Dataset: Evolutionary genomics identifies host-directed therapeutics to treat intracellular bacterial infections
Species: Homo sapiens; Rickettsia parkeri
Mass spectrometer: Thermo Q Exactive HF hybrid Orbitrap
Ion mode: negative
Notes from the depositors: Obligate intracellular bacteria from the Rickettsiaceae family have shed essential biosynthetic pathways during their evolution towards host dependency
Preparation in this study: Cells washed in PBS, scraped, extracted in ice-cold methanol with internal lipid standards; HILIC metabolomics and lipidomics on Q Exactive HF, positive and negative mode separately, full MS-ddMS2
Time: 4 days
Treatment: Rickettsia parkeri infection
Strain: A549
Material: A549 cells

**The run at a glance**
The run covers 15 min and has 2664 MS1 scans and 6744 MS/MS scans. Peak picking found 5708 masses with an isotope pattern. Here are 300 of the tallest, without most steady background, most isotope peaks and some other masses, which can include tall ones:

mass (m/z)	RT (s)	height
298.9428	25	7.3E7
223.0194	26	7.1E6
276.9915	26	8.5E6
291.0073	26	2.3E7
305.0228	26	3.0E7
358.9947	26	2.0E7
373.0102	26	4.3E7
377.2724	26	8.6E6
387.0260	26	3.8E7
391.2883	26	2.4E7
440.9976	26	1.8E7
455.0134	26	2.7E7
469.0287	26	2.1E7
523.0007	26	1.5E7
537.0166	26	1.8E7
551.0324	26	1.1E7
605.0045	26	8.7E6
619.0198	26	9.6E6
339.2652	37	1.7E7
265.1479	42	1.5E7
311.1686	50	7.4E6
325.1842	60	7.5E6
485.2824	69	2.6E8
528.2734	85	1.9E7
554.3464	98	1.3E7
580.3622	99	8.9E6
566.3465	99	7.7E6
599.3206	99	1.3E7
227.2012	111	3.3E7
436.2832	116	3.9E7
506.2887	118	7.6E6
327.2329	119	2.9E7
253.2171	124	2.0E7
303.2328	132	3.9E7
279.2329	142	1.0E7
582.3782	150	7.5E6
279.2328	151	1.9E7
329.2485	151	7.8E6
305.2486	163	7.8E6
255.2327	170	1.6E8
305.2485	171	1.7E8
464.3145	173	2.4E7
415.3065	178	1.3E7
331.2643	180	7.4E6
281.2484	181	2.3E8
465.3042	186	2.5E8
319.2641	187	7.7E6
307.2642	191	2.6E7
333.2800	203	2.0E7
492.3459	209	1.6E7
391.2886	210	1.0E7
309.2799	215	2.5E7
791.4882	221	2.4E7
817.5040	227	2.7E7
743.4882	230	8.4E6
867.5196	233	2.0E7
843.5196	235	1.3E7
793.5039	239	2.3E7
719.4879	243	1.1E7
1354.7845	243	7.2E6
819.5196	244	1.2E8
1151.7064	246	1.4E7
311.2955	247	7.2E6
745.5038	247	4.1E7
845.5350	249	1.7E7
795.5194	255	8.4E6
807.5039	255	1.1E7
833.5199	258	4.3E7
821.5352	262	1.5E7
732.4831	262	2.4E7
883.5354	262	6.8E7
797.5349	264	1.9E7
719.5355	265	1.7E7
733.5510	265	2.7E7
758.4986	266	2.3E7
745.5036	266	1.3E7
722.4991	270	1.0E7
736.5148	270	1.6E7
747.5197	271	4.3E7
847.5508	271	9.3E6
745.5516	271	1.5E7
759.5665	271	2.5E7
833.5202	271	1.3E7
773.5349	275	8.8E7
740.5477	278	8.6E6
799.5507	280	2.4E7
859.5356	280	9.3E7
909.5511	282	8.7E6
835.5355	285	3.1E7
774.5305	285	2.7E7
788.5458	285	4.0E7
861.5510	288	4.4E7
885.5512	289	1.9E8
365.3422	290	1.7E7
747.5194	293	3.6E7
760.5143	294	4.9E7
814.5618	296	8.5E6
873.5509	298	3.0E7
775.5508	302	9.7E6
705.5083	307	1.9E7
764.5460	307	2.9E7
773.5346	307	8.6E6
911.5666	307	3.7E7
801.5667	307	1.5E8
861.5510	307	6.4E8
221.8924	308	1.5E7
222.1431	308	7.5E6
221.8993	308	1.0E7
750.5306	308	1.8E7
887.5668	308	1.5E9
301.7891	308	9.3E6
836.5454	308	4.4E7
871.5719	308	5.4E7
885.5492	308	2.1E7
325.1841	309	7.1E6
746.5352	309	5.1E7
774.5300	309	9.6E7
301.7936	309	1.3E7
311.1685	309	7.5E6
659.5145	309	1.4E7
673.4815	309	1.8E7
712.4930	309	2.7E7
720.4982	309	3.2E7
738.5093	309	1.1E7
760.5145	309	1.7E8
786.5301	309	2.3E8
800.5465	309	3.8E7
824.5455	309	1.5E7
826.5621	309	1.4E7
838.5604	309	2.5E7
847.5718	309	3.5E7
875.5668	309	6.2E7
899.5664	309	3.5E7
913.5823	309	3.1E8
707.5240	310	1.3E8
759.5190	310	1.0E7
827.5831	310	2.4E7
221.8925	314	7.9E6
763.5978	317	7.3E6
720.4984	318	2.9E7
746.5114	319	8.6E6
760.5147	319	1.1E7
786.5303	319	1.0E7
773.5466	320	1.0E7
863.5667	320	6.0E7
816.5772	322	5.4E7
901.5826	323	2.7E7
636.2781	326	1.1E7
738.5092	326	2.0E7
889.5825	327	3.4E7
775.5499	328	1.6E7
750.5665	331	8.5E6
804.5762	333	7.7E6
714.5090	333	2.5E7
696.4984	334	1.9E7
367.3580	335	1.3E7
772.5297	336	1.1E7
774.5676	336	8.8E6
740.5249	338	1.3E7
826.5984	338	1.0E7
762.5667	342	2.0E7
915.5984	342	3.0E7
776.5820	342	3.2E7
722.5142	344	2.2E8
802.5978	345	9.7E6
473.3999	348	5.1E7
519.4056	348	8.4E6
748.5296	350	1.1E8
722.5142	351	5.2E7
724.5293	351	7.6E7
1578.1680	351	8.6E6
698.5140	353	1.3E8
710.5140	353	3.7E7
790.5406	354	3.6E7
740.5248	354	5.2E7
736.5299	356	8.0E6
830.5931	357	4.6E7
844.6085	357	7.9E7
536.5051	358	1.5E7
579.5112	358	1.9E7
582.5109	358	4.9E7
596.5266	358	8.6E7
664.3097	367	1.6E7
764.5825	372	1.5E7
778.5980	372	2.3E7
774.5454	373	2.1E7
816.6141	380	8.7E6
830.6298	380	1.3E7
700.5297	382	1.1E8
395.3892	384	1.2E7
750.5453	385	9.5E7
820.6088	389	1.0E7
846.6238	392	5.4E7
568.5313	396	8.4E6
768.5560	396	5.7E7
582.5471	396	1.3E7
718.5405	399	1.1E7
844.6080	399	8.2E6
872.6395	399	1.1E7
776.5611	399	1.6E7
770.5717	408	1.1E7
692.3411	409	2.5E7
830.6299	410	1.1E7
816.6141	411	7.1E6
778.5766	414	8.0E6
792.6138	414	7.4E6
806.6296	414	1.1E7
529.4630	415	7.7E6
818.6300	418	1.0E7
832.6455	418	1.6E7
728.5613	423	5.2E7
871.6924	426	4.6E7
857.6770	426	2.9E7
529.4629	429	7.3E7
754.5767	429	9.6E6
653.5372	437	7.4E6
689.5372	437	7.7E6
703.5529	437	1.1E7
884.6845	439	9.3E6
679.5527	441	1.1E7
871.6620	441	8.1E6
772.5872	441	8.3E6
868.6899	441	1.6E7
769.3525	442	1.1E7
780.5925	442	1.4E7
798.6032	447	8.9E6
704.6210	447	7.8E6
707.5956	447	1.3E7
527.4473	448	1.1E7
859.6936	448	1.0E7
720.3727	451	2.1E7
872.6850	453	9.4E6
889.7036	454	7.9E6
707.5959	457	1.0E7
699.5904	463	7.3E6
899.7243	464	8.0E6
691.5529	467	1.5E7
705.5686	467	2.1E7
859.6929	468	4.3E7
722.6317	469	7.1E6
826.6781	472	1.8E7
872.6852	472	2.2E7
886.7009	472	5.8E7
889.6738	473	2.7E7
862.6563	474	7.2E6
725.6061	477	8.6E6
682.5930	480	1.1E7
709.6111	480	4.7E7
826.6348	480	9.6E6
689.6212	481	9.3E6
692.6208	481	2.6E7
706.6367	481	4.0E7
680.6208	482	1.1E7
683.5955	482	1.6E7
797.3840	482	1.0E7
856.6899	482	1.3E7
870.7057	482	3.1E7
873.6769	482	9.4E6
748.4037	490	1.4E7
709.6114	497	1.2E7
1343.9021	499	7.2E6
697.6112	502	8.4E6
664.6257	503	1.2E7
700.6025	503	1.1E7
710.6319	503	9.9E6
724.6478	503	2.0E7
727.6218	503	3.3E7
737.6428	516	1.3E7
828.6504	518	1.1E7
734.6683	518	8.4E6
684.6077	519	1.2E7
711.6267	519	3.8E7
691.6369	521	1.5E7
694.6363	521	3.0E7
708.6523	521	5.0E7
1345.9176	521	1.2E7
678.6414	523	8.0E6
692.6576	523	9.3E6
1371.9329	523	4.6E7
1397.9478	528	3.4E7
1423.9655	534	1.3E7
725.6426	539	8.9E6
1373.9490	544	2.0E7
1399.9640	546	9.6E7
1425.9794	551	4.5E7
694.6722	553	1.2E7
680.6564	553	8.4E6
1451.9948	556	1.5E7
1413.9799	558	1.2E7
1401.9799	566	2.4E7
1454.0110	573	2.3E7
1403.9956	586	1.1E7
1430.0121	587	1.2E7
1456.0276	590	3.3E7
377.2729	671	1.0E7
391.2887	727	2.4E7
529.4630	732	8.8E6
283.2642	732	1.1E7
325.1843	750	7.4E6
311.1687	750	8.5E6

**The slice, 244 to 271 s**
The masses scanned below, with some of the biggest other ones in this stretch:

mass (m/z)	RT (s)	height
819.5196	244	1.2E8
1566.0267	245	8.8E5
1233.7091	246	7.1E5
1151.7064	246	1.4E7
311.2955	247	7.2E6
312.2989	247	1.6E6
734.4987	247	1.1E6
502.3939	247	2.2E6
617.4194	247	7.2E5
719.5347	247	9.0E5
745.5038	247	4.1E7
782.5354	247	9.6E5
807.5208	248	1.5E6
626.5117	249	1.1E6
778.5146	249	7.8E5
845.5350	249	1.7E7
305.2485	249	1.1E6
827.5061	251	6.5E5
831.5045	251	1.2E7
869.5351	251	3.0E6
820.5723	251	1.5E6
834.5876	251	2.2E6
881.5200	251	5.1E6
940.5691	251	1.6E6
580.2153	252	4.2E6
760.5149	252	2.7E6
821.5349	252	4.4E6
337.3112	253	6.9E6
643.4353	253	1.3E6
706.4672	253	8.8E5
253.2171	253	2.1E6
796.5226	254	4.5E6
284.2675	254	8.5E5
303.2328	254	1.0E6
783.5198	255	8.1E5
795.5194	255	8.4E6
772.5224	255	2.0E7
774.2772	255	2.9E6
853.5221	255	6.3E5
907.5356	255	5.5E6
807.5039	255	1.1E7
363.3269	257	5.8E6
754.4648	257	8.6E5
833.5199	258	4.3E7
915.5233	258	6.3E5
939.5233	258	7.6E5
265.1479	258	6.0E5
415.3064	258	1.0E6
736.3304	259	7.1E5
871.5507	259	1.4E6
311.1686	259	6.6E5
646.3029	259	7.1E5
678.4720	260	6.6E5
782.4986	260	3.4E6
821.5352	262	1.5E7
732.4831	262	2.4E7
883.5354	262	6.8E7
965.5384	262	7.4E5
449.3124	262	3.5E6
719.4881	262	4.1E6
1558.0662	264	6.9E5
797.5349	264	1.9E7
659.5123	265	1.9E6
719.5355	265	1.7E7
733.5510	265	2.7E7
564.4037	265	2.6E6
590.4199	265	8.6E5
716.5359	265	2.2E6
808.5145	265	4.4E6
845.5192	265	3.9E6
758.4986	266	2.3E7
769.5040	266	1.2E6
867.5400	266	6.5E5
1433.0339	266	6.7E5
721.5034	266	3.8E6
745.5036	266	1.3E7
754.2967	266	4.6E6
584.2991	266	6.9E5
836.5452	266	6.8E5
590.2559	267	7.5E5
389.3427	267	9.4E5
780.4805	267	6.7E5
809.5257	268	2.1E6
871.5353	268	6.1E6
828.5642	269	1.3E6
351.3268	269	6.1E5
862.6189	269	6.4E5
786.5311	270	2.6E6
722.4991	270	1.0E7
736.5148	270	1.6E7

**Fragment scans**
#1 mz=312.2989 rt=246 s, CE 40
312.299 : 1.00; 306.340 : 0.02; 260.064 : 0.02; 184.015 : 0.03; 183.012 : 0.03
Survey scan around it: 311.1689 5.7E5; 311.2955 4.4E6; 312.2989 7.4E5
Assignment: Tentative composition C20H39O2-. The selected precursor is its M+1 isotope peak.

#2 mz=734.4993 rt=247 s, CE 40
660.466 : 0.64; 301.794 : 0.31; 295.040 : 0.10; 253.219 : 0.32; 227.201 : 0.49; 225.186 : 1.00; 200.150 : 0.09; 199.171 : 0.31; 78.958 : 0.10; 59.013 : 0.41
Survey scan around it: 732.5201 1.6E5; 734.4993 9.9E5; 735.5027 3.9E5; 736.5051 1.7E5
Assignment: Ion formula C38H73NO10P-; adduct and structure open.
Annotated peaks:
- 78.958 = O3P-
- 199.171 = C12H23O2-
- 225.186 = C14H25O2-
- 227.201 = C14H27O2-

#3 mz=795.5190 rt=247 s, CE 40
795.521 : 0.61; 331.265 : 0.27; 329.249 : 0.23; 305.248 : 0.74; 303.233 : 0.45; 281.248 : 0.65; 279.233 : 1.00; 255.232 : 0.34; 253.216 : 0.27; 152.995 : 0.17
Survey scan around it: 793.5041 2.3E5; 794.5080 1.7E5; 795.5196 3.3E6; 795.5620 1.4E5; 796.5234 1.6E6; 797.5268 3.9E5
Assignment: [M-H]- of PG 38:5, C44H77O10P (rule-based lipid annotation). Only the total of carbons and double bonds is known.
Annotated peaks:
- 152.995 = C3H6O5P-
- 253.216 = C16H29O2-
- 255.232 = C16H31O2-
- 279.233 = C18H31O2-
- 281.248 = C18H33O2-
- 303.233 = C20H31O2-
- 305.248 = C20H33O2-
- 329.249 = C22H33O2-
- 331.265 = C22H35O2-
- 795.521 = C44H76O10P- precursor

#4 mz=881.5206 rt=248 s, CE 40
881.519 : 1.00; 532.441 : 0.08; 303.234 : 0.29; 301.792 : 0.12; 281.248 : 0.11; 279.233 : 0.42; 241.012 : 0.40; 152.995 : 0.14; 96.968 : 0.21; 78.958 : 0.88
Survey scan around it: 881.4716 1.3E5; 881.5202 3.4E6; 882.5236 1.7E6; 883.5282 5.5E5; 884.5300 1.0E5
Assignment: The fragments point to phosphatidylinositol: PI 18:2_20:4, C47H79O13P, [M-H]-. Chain lengths come from the fragments; sn-positions and double-bond positions are open.
Annotated peaks:
- 152.995 = C3H6O5P-
- 241.012 = C6H10O8P-
- 279.233 = C18H31O2-
- 281.248 = C18H33O2-
- 881.519 = C47H78O13P- precursor

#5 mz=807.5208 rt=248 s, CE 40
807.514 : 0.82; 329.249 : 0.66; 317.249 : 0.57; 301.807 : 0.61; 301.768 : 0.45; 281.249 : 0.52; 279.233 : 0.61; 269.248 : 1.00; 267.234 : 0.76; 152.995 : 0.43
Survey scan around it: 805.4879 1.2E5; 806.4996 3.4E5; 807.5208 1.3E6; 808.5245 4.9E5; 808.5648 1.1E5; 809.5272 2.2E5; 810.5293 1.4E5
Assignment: PG 39:6, C45H77O10P, [M-H]-; phosphatidylglycerol (or its isomer BMP) by its class-specific fragments.
Annotated peaks:
- 152.995 = C3H6O5P-
- 269.248 = C17H33O2-
- 279.233 = C18H31O2-
- 329.249 = C22H33O2-
- 807.514 = C45H76O10P- precursor

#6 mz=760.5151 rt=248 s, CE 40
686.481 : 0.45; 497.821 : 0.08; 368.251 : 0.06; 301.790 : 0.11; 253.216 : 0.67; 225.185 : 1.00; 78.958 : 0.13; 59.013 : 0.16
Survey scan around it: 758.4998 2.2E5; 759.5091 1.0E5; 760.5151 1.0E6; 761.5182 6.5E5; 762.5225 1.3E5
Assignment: Likely formula C38H72NO8P ([M+CH3COO]-, ion C40H75NO10P-). Class: Glycerophospholipids.
Annotated peaks:
- 78.958 = O3P-
- 225.185 = C14H25O2-
- 253.216 = C16H29O2-

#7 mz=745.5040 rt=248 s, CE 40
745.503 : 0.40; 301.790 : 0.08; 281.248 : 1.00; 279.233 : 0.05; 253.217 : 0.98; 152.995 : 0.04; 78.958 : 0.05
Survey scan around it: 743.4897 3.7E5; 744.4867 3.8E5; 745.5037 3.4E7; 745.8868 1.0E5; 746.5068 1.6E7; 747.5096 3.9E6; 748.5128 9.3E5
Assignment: Fragments are those of a phosphatidylglycerol (or its isomer BMP). Mass fits PG 16:1_18:1, C40H75O10P, as [M-H]-.
Annotated peaks:
- 78.958 = O3P-
- 152.995 = C3H6O5P-
- 253.217 = C16H29O2-
- 279.233 = C18H31O2-
- 281.248 = C18H33O2-
- 745.503 = C40H74O10P- precursor

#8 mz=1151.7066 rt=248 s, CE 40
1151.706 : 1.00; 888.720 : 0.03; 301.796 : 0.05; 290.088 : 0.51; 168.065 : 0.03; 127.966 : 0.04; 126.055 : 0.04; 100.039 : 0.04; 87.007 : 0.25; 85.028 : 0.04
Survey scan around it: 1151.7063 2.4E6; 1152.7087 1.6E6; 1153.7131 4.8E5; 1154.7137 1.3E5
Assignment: Likely formula C57H104N2O21 ([M-H]-, ion C57H103N2O21-).
Annotated peaks:
- 126.055 = C6H8NO2-
- 290.088 = C11H16NO8-
- 1151.706 = C57H103N2O21- precursor

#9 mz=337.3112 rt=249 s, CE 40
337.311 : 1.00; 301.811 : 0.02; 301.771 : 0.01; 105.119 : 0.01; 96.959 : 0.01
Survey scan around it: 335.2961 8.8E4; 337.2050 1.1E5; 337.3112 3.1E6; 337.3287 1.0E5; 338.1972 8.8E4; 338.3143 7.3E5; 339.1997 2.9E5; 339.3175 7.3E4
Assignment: Ion formula C22H41O2-; adduct and structure open. This scan alone may not settle the call.

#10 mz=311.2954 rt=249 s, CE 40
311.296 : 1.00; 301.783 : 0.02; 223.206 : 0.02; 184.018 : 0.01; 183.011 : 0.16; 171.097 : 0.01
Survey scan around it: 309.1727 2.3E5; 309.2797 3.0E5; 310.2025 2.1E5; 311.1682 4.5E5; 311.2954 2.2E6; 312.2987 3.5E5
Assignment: Tentative composition C20H39O2-. Possibly formed in the source.

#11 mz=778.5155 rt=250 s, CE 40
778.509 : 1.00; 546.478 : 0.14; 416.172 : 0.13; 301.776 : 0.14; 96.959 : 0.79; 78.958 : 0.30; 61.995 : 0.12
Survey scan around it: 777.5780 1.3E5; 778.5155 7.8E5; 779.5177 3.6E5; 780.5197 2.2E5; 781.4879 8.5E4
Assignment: Likely formula C40H77NO11S ([M-H]-, ion C40H76NO11S-).

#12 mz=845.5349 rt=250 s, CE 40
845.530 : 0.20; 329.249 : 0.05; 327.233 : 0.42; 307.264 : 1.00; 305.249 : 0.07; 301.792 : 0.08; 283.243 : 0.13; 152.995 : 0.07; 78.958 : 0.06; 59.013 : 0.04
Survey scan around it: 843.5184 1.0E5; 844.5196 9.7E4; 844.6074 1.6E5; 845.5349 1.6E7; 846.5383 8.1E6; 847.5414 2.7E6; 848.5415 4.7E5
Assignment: The fragments point to phosphatidylglycerol (or its isomer BMP): PG 20:2_22:6, C48H79O10P, [M-H]-.
Annotated peaks:
- 78.958 = O3P-
- 283.243 = C21H31-
- 307.264 = C20H35O2-
- 327.233 = C22H31O2-
- 329.249 = C22H33O2-
- 845.530 = C48H78O10P- precursor

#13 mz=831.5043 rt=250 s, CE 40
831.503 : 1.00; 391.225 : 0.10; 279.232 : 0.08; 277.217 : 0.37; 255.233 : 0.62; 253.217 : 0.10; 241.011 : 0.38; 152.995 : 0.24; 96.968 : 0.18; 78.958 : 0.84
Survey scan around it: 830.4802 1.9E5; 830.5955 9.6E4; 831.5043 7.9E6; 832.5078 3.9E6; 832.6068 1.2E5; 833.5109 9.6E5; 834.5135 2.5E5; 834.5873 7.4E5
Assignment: Fragments are those of a phosphatidylinositol. Mass fits PI 16:0_18:3, C43H77O13P, as [M-H]-.
Annotated peaks:
- 152.995 = C3H6O5P-
- 241.011 = C6H10O8P-
- 253.217 = C16H29O2-
- 255.233 = C16H31O2-
- 277.217 = C18H29O2-
- 279.232 = C18H31O2-
- 391.225 = C19H36O6P-
- 831.503 = C43H76O13P- precursor

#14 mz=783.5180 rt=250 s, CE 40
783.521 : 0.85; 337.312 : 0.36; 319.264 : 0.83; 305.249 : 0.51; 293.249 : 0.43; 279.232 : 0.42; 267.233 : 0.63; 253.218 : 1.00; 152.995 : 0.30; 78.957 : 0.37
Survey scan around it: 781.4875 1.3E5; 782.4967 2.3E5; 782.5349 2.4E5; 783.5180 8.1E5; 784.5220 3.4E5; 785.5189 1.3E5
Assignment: PG 37:4, C43H77O10P, [M-H]-; phosphatidylglycerol (or its isomer BMP) by its class-specific fragments. Sum composition; the individual chains are not resolved.
Annotated peaks:
- 152.995 = C3H6O5P-
- 253.218 = C16H29O2-
- 267.233 = C17H31O2-
- 279.232 = C18H31O2-
- 293.249 = C19H33O2-
- 319.264 = C21H35O2-
- 783.521 = C43H76O10P- precursor

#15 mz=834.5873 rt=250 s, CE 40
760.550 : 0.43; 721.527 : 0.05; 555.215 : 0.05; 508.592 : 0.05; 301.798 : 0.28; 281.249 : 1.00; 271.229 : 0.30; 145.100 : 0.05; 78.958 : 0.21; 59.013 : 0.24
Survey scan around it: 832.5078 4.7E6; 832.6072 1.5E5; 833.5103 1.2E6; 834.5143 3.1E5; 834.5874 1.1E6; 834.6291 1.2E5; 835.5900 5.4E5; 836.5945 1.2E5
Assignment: Tentative composition C44H85NO11P-.
Annotated peaks:
- 78.958 = O3P-
- 271.229 = C16H31O3-
- 281.249 = C18H33O2-
- 760.550 = C41H79NO9P- (loss of C3H6O2)

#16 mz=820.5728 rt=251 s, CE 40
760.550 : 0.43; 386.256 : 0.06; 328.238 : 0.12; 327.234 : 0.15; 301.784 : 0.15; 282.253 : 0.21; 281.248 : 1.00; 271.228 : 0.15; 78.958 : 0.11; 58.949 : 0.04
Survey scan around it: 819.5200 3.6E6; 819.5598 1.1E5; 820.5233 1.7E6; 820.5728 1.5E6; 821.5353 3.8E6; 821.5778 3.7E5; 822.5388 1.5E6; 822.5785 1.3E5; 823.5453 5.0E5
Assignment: Tentatively the lipid PC 34:1;O (C42H82NO9P, [M+HCOO]-). The spectrum may be mixed.
Annotated peaks:
- 271.228 = C16H31O3-
- 281.248 = C18H33O2-
- 760.550 = C41H79NO9P- (loss of C2H4O2)

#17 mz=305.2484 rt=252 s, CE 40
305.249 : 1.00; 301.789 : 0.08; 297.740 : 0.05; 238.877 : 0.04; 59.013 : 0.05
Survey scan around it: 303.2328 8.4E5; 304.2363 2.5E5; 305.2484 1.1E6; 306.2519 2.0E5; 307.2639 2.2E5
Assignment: Tentative composition C20H33O2-. This scan alone may not settle the call.

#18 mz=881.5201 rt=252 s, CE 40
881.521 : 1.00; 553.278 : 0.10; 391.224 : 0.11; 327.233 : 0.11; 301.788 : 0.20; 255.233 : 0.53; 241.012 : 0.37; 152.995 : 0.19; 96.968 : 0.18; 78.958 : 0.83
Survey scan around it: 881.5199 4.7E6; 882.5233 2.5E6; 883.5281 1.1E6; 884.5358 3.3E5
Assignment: Level 3: PI 16:0_22:6 | C47H79O13P | [M-H]-.
Annotated peaks:
- 152.995 = C3H6O5P-
- 241.012 = C6H10O8P-
- 255.233 = C16H31O2-
- 327.233 = C22H31O2-
- 553.278 = C25H46O11P-
- 881.521 = C47H78O13P- precursor

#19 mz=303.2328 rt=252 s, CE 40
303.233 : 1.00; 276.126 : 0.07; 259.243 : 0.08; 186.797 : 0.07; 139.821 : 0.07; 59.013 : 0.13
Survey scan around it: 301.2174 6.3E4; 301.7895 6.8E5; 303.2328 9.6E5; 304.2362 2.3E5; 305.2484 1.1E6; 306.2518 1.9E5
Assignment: Tentative composition C20H31O2-. This scan alone may not settle the call.

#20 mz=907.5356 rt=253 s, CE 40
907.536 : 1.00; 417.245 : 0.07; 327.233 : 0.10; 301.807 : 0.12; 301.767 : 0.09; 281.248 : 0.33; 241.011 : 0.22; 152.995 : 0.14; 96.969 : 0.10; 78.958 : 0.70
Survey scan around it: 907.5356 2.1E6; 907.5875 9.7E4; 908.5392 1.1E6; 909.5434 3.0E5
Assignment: The fragments point to phosphatidylinositol: PI 18:1_22:6, C49H81O13P, [M-H]-. Double-bond positions are not determined.
Annotated peaks:
- 96.969 = H2O4P-
- 152.995 = C3H6O5P-
- 241.011 = C6H10O8P-
- 281.248 = C18H33O2-
- 327.233 = C22H31O2-
- 907.536 = C49H80O13P- precursor

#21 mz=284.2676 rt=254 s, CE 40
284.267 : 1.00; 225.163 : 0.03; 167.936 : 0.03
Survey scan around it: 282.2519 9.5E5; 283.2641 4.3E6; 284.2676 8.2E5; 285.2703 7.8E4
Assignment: Tentative composition C18H35O2-. The selected precursor is its M+1 isotope peak.

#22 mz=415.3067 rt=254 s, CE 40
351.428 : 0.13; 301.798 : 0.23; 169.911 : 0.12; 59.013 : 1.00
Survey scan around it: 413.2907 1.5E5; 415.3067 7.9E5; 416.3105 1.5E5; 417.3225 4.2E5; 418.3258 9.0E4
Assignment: Tentative composition C23H43O6-.

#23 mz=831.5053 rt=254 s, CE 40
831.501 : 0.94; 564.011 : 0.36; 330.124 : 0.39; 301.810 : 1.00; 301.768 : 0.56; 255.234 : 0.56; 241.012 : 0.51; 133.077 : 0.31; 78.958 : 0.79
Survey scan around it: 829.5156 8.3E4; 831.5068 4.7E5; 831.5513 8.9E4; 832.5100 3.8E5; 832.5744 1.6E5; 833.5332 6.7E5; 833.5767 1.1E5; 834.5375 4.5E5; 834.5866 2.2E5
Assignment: Tentative composition C43H76O13P-. This scan alone may not settle the call.

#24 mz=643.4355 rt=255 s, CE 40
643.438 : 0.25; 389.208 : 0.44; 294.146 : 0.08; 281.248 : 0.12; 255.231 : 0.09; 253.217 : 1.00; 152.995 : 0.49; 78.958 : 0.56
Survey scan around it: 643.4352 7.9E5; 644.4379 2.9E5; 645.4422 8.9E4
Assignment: The fragments point to phosphatidic acid: PA 16:1_16:1, C35H65O8P, [M-H]-.
Annotated peaks:
- 152.995 = C3H6O5P-
- 253.217 = C16H29O2-
- 281.248 = C18H33O2-
- 389.208 = C19H34O6P-
- 643.438 = C35H64O8P- precursor

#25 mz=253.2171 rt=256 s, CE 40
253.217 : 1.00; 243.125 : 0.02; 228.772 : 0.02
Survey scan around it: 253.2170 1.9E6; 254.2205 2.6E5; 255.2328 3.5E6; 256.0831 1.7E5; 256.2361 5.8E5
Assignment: Tentative composition C16H29O2-. This scan alone may not settle the call.

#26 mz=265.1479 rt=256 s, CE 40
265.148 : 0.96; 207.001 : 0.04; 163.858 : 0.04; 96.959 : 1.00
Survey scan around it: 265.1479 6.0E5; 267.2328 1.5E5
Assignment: Tentative composition C12H25O4S-.

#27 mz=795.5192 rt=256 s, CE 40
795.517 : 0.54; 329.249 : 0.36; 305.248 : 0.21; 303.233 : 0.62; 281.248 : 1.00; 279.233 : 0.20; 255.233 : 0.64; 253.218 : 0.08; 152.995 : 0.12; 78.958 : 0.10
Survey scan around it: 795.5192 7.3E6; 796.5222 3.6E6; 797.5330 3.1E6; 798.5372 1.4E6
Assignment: Fragments are those of a phosphatidylglycerol (or its isomer BMP). Mass fits PG 38:5, C44H77O10P, as [M-H]-. Sum composition; the individual chains are not resolved.
Annotated peaks:
- 78.958 = O3P-
- 152.995 = C3H6O5P-
- 253.218 = C16H29O2-
- 255.233 = C16H31O2-
- 279.233 = C18H31O2-
- 281.248 = C18H33O2-
- 303.233 = C20H31O2-
- 305.248 = C20H33O2-
- 329.249 = C22H33O2-
- 795.517 = C44H76O10P- precursor

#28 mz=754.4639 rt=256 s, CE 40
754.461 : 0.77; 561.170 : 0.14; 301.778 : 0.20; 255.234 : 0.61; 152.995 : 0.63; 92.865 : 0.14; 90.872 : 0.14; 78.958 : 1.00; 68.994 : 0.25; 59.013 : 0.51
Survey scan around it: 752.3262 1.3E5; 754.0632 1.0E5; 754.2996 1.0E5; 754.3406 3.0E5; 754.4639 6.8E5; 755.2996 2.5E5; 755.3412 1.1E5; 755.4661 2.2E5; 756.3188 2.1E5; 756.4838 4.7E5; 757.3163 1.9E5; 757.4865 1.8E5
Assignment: Tentative composition C38H70NNaO10P-. This ion alone may not settle the call.

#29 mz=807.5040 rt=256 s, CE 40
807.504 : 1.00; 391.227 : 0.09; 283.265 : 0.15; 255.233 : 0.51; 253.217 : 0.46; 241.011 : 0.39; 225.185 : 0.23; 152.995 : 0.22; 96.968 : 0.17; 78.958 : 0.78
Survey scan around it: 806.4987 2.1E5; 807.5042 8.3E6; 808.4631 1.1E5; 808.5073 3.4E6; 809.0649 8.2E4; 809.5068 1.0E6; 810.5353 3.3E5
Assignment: Level 3: PI 16:0_16:1 | C41H77O13P | [M-H]-.
Annotated peaks:
- 152.995 = C3H6O5P-
- 225.185 = C14H25O2-
- 241.011 = C6H10O8P-
- 253.217 = C16H29O2-
- 255.233 = C16H31O2-
- 391.227 = C26H31O3-
- 807.504 = C41H76O13P- precursor

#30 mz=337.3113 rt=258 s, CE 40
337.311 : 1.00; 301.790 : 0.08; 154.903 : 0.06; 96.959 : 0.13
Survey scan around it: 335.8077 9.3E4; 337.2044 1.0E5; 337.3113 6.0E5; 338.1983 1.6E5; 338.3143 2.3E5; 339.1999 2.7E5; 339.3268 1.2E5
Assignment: Tentative composition C22H41O2-. This scan alone may not settle the call.

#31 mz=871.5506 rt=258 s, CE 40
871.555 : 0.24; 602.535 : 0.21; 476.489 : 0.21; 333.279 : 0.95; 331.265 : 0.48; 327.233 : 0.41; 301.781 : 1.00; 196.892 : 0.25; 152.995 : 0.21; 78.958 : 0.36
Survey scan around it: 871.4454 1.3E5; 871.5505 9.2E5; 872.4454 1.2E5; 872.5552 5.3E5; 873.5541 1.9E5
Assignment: The fragments point to phosphatidylglycerol (or its isomer BMP): PG 22:3_22:6, C50H81O10P, [M-H]-. Double-bond positions are not determined.
Annotated peaks:
- 327.233 = C22H31O2-
- 333.279 = C22H37O2-
- 871.555 = C50H80O10P- precursor

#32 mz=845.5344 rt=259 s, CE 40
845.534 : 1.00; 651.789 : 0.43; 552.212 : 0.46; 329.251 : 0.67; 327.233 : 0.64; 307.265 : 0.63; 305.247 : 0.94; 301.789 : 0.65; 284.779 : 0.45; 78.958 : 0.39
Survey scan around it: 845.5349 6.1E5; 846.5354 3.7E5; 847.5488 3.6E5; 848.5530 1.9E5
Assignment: Tentative composition C48H78O10P-.

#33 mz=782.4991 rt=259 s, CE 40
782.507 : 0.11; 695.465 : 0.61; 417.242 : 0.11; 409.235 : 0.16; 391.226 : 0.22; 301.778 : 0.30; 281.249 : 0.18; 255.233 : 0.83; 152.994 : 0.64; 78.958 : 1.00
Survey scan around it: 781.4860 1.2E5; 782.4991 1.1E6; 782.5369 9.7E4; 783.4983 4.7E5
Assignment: Ion formula C42H73NO10P-; adduct and structure open. Class: Glycerophospholipids.
Annotated peaks:
- 255.233 = C16H31O2-
- 281.249 = C18H33O2-
- 391.226 = C19H36O6P-
- 409.235 = C19H38O7P-
- 695.465 = C39H68O8P- (loss of C3H5NO2)

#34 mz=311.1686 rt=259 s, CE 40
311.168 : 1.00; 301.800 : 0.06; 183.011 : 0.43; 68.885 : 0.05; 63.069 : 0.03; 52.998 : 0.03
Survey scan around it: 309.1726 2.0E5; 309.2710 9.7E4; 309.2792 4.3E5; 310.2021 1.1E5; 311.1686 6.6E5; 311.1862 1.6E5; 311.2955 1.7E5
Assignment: Tentative composition C17H27O3S-.
Structure candidates for C17H28O3S [M-H]-, most likely first:
- 4-undecan-3-ylbenzenesulfonic acid, CCCCCCCCC(CC)c1ccc(S(=O)(=O)O)cc1 25%
- C11-LAS, CCCCCCC(CCCC)c1ccc(S(=O)(=O)O)cc1 7%
- not listed 68%
Annotated peaks:
- 183.011 = C8H7O3S-
- 311.168 = C17H27O3S- precursor

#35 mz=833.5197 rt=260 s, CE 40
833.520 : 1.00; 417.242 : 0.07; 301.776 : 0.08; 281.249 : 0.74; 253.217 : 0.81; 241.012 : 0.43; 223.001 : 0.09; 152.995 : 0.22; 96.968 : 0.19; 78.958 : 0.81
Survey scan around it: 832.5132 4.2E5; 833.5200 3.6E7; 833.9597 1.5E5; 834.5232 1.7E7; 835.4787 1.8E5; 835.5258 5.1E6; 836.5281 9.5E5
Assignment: PI 16:1_18:1, C43H79O13P, [M-H]-; phosphatidylinositol by its class-specific fragments.
Annotated peaks:
- 152.995 = C3H6O5P-
- 223.001 = C6H8O7P-
- 241.012 = C6H10O8P-
- 253.217 = C16H29O2-
- 281.249 = C18H33O2-
- 417.242 = C28H33O3-
- 833.520 = C43H78O13P- precursor

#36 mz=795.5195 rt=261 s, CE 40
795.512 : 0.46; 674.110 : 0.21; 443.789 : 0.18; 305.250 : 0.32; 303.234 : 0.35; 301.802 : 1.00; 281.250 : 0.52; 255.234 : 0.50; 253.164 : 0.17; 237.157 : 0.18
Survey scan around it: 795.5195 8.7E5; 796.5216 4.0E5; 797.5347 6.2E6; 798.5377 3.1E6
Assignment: Tentative composition C44H76O10P-.

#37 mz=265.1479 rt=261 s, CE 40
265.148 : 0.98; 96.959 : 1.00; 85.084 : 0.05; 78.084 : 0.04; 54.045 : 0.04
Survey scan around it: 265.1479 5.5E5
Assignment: Tentative composition C12H25O4S-.

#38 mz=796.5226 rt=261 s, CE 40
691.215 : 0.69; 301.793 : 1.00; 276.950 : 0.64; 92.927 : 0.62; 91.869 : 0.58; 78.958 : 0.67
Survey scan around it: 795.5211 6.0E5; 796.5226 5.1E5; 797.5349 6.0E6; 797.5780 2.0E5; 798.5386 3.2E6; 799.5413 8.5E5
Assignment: Tentative composition C44H76O10P-. The selected precursor is its M+1 isotope peak.

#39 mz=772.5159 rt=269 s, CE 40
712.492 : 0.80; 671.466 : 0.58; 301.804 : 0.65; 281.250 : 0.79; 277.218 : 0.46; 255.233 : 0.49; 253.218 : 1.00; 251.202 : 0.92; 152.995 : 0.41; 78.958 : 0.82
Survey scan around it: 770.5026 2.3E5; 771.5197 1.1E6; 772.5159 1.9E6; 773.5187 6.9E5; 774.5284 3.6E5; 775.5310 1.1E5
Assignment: PC 16:1_16:2, C40H74NO8P, [M+HCOO]-; phosphatidylcholine by its class-specific fragments.
Annotated peaks:
- 78.958 = O3P-
- 152.995 = C3H6O5P-
- 251.202 = C16H27O2-
- 253.218 = C16H29O2-
- 255.233 = C16H31O2-
- 277.218 = C18H29O2-
- 671.466 = C37H68O8P-
- 712.492 = C39H71NO8P- (loss of C2H4O2)

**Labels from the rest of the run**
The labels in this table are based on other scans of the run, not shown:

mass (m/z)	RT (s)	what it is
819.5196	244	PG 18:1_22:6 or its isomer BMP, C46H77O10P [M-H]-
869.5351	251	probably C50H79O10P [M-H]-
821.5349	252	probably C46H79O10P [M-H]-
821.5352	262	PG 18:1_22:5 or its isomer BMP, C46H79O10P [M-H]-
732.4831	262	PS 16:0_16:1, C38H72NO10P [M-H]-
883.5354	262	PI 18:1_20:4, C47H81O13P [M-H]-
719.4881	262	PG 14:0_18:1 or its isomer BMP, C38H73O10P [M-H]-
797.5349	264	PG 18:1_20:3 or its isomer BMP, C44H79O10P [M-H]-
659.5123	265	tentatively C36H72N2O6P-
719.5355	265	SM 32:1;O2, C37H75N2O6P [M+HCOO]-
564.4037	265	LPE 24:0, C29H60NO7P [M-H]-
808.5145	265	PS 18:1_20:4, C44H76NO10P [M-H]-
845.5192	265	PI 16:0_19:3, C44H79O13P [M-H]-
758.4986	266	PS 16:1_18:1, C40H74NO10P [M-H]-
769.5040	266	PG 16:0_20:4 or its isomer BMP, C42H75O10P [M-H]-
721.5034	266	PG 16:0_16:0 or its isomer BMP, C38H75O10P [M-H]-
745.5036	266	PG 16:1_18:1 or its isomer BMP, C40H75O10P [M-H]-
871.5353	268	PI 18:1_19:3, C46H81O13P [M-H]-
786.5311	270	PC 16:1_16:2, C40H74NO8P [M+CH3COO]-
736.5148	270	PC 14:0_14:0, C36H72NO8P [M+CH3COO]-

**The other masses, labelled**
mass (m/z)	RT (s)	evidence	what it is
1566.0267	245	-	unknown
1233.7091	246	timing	probably [M-H+CH3COONa]- of the molecule that gives 1151.7064 (C57H104N2O21)
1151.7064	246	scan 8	probably C57H104N2O21 [M-H]-
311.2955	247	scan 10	tentatively C20H39O2-
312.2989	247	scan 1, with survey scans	probably an isotope peak of 311.2955
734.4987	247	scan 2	C38H73NO10P-
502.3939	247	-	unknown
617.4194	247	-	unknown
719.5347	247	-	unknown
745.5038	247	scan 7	PG 16:1_18:1 or its isomer BMP, C40H75O10P [M-H]-
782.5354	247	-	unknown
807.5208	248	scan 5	PG 39:6 or its isomer BMP, C45H77O10P [M-H]-
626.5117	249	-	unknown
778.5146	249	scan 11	probably C40H77NO11S [M-H]-
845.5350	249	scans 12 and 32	PG 20:2_22:6 or its isomer BMP, C48H79O10P [M-H]-
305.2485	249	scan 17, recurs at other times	tentatively C20H33O2- (perhaps background, or a peak's tail)
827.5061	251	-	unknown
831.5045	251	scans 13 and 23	PI 16:0_18:3, C43H77O13P [M-H]-
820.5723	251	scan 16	tentatively PC 34:1;O, C42H82NO9P [M+HCOO]- (the spectrum may be mixed)
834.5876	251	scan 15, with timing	probably [M+CH3COO]- of the molecule that gives 820.5723 (tentatively PC 34:1;O)
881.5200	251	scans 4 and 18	PI 18:2_20:4, C47H79O13P [M-H]-
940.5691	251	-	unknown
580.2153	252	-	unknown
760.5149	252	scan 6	probably C38H72NO8P [M+CH3COO]-
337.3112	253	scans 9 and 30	probably C22H41O2-
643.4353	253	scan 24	PA 16:1_16:1, C35H65O8P [M-H]-
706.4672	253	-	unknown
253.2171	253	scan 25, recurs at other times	tentatively C16H29O2- (perhaps background, or a peak's tail)
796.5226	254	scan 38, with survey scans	probably an isotope peak of 795.5194
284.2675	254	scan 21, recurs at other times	perhaps an isotope peak of C18H35O2- (perhaps background, or a peak's tail)
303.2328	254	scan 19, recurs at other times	tentatively C20H31O2- (perhaps background, or a peak's tail)
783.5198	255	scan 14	PG 37:4 or its isomer BMP, C43H77O10P [M-H]-
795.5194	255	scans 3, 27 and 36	PG 38:5 or its isomer BMP, C44H77O10P [M-H]-
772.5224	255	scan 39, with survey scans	probably an isotope peak of 771.5191, and not the ion that its scan alone suggests
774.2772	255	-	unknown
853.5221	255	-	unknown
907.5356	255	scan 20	PI 18:1_22:6, C49H81O13P [M-H]-
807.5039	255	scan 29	PI 16:0_16:1, C41H77O13P [M-H]-
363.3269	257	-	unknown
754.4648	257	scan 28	tentatively C38H70NNaO10P-
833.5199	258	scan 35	PI 16:1_18:1, C43H79O13P [M-H]-
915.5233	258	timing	probably [M-H+CH3COONa]- of the molecule that gives 833.5199 (PI 16:1_18:1)
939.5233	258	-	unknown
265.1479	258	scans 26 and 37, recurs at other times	tentatively C12H25O4S- (perhaps background, or a peak's tail)
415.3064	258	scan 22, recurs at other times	tentatively C23H43O6- (perhaps background, or a peak's tail)
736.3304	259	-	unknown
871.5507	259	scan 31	PG 22:3_22:6 or its isomer BMP, C50H81O10P [M-H]-
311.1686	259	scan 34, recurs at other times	tentatively C17H27O3S- (perhaps background, or a peak's tail)
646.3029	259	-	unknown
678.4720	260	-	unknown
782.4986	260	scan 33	C42H73NO10P-
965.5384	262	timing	probably [M-H+CH3COONa]- of the molecule that gives 883.5354 (PI 18:1_20:4)
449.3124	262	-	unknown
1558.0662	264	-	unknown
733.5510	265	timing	probably [M+CH3COO]- of the molecule that gives 719.5355 (SM 32:1;O2)
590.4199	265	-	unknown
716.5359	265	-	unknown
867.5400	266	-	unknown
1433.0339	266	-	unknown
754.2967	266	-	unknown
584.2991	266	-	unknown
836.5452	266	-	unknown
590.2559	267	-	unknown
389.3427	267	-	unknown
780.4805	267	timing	probably [M+Na-2H]- of the molecule that gives 758.4986 (PS 16:1_18:1)
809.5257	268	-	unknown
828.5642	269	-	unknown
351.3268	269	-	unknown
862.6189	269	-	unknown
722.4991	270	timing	probably [M+HCOO]- of the molecule that gives 736.5148 (PC 14:0_14:0)

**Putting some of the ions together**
- At 246 s, 2 masses probably come from one molecule, C57H104N2O21: 1151.7064 [M-H]- and 1233.7091 [M-H+CH3COONa]-.
- At 251 s, 2 masses probably come from one molecule, tentatively PC 34:1;O (C42H82NO9P): 820.5723 [M+HCOO]- and 834.5876 [M+CH3COO]-.
- At 258 s, 2 masses probably come from one molecule, PI 16:1_18:1 (C43H79O13P): 833.5199 [M-H]- and 915.5233 [M-H+CH3COONa]-.
- At 262 s, 2 masses probably come from one molecule, PI 18:1_20:4 (C47H81O13P): 883.5354 [M-H]- and 965.5384 [M-H+CH3COONa]-.
- At 265 s, 2 masses probably come from one molecule, SM 32:1;O2 (C37H75N2O6P): 719.5355 [M+HCOO]- and 733.5510 [M+CH3COO]-.
- At 266 s, 2 masses probably come from one molecule, PS 16:1_18:1 (C40H74NO10P): 758.4986 [M-H]- and 780.4805 [M+Na-2H]-.
- At 270 s, 2 masses probably come from one molecule, PC 14:0_14:0 (C36H72NO8P): 736.5148 [M+CH3COO]- and 722.4991 [M+HCOO]-.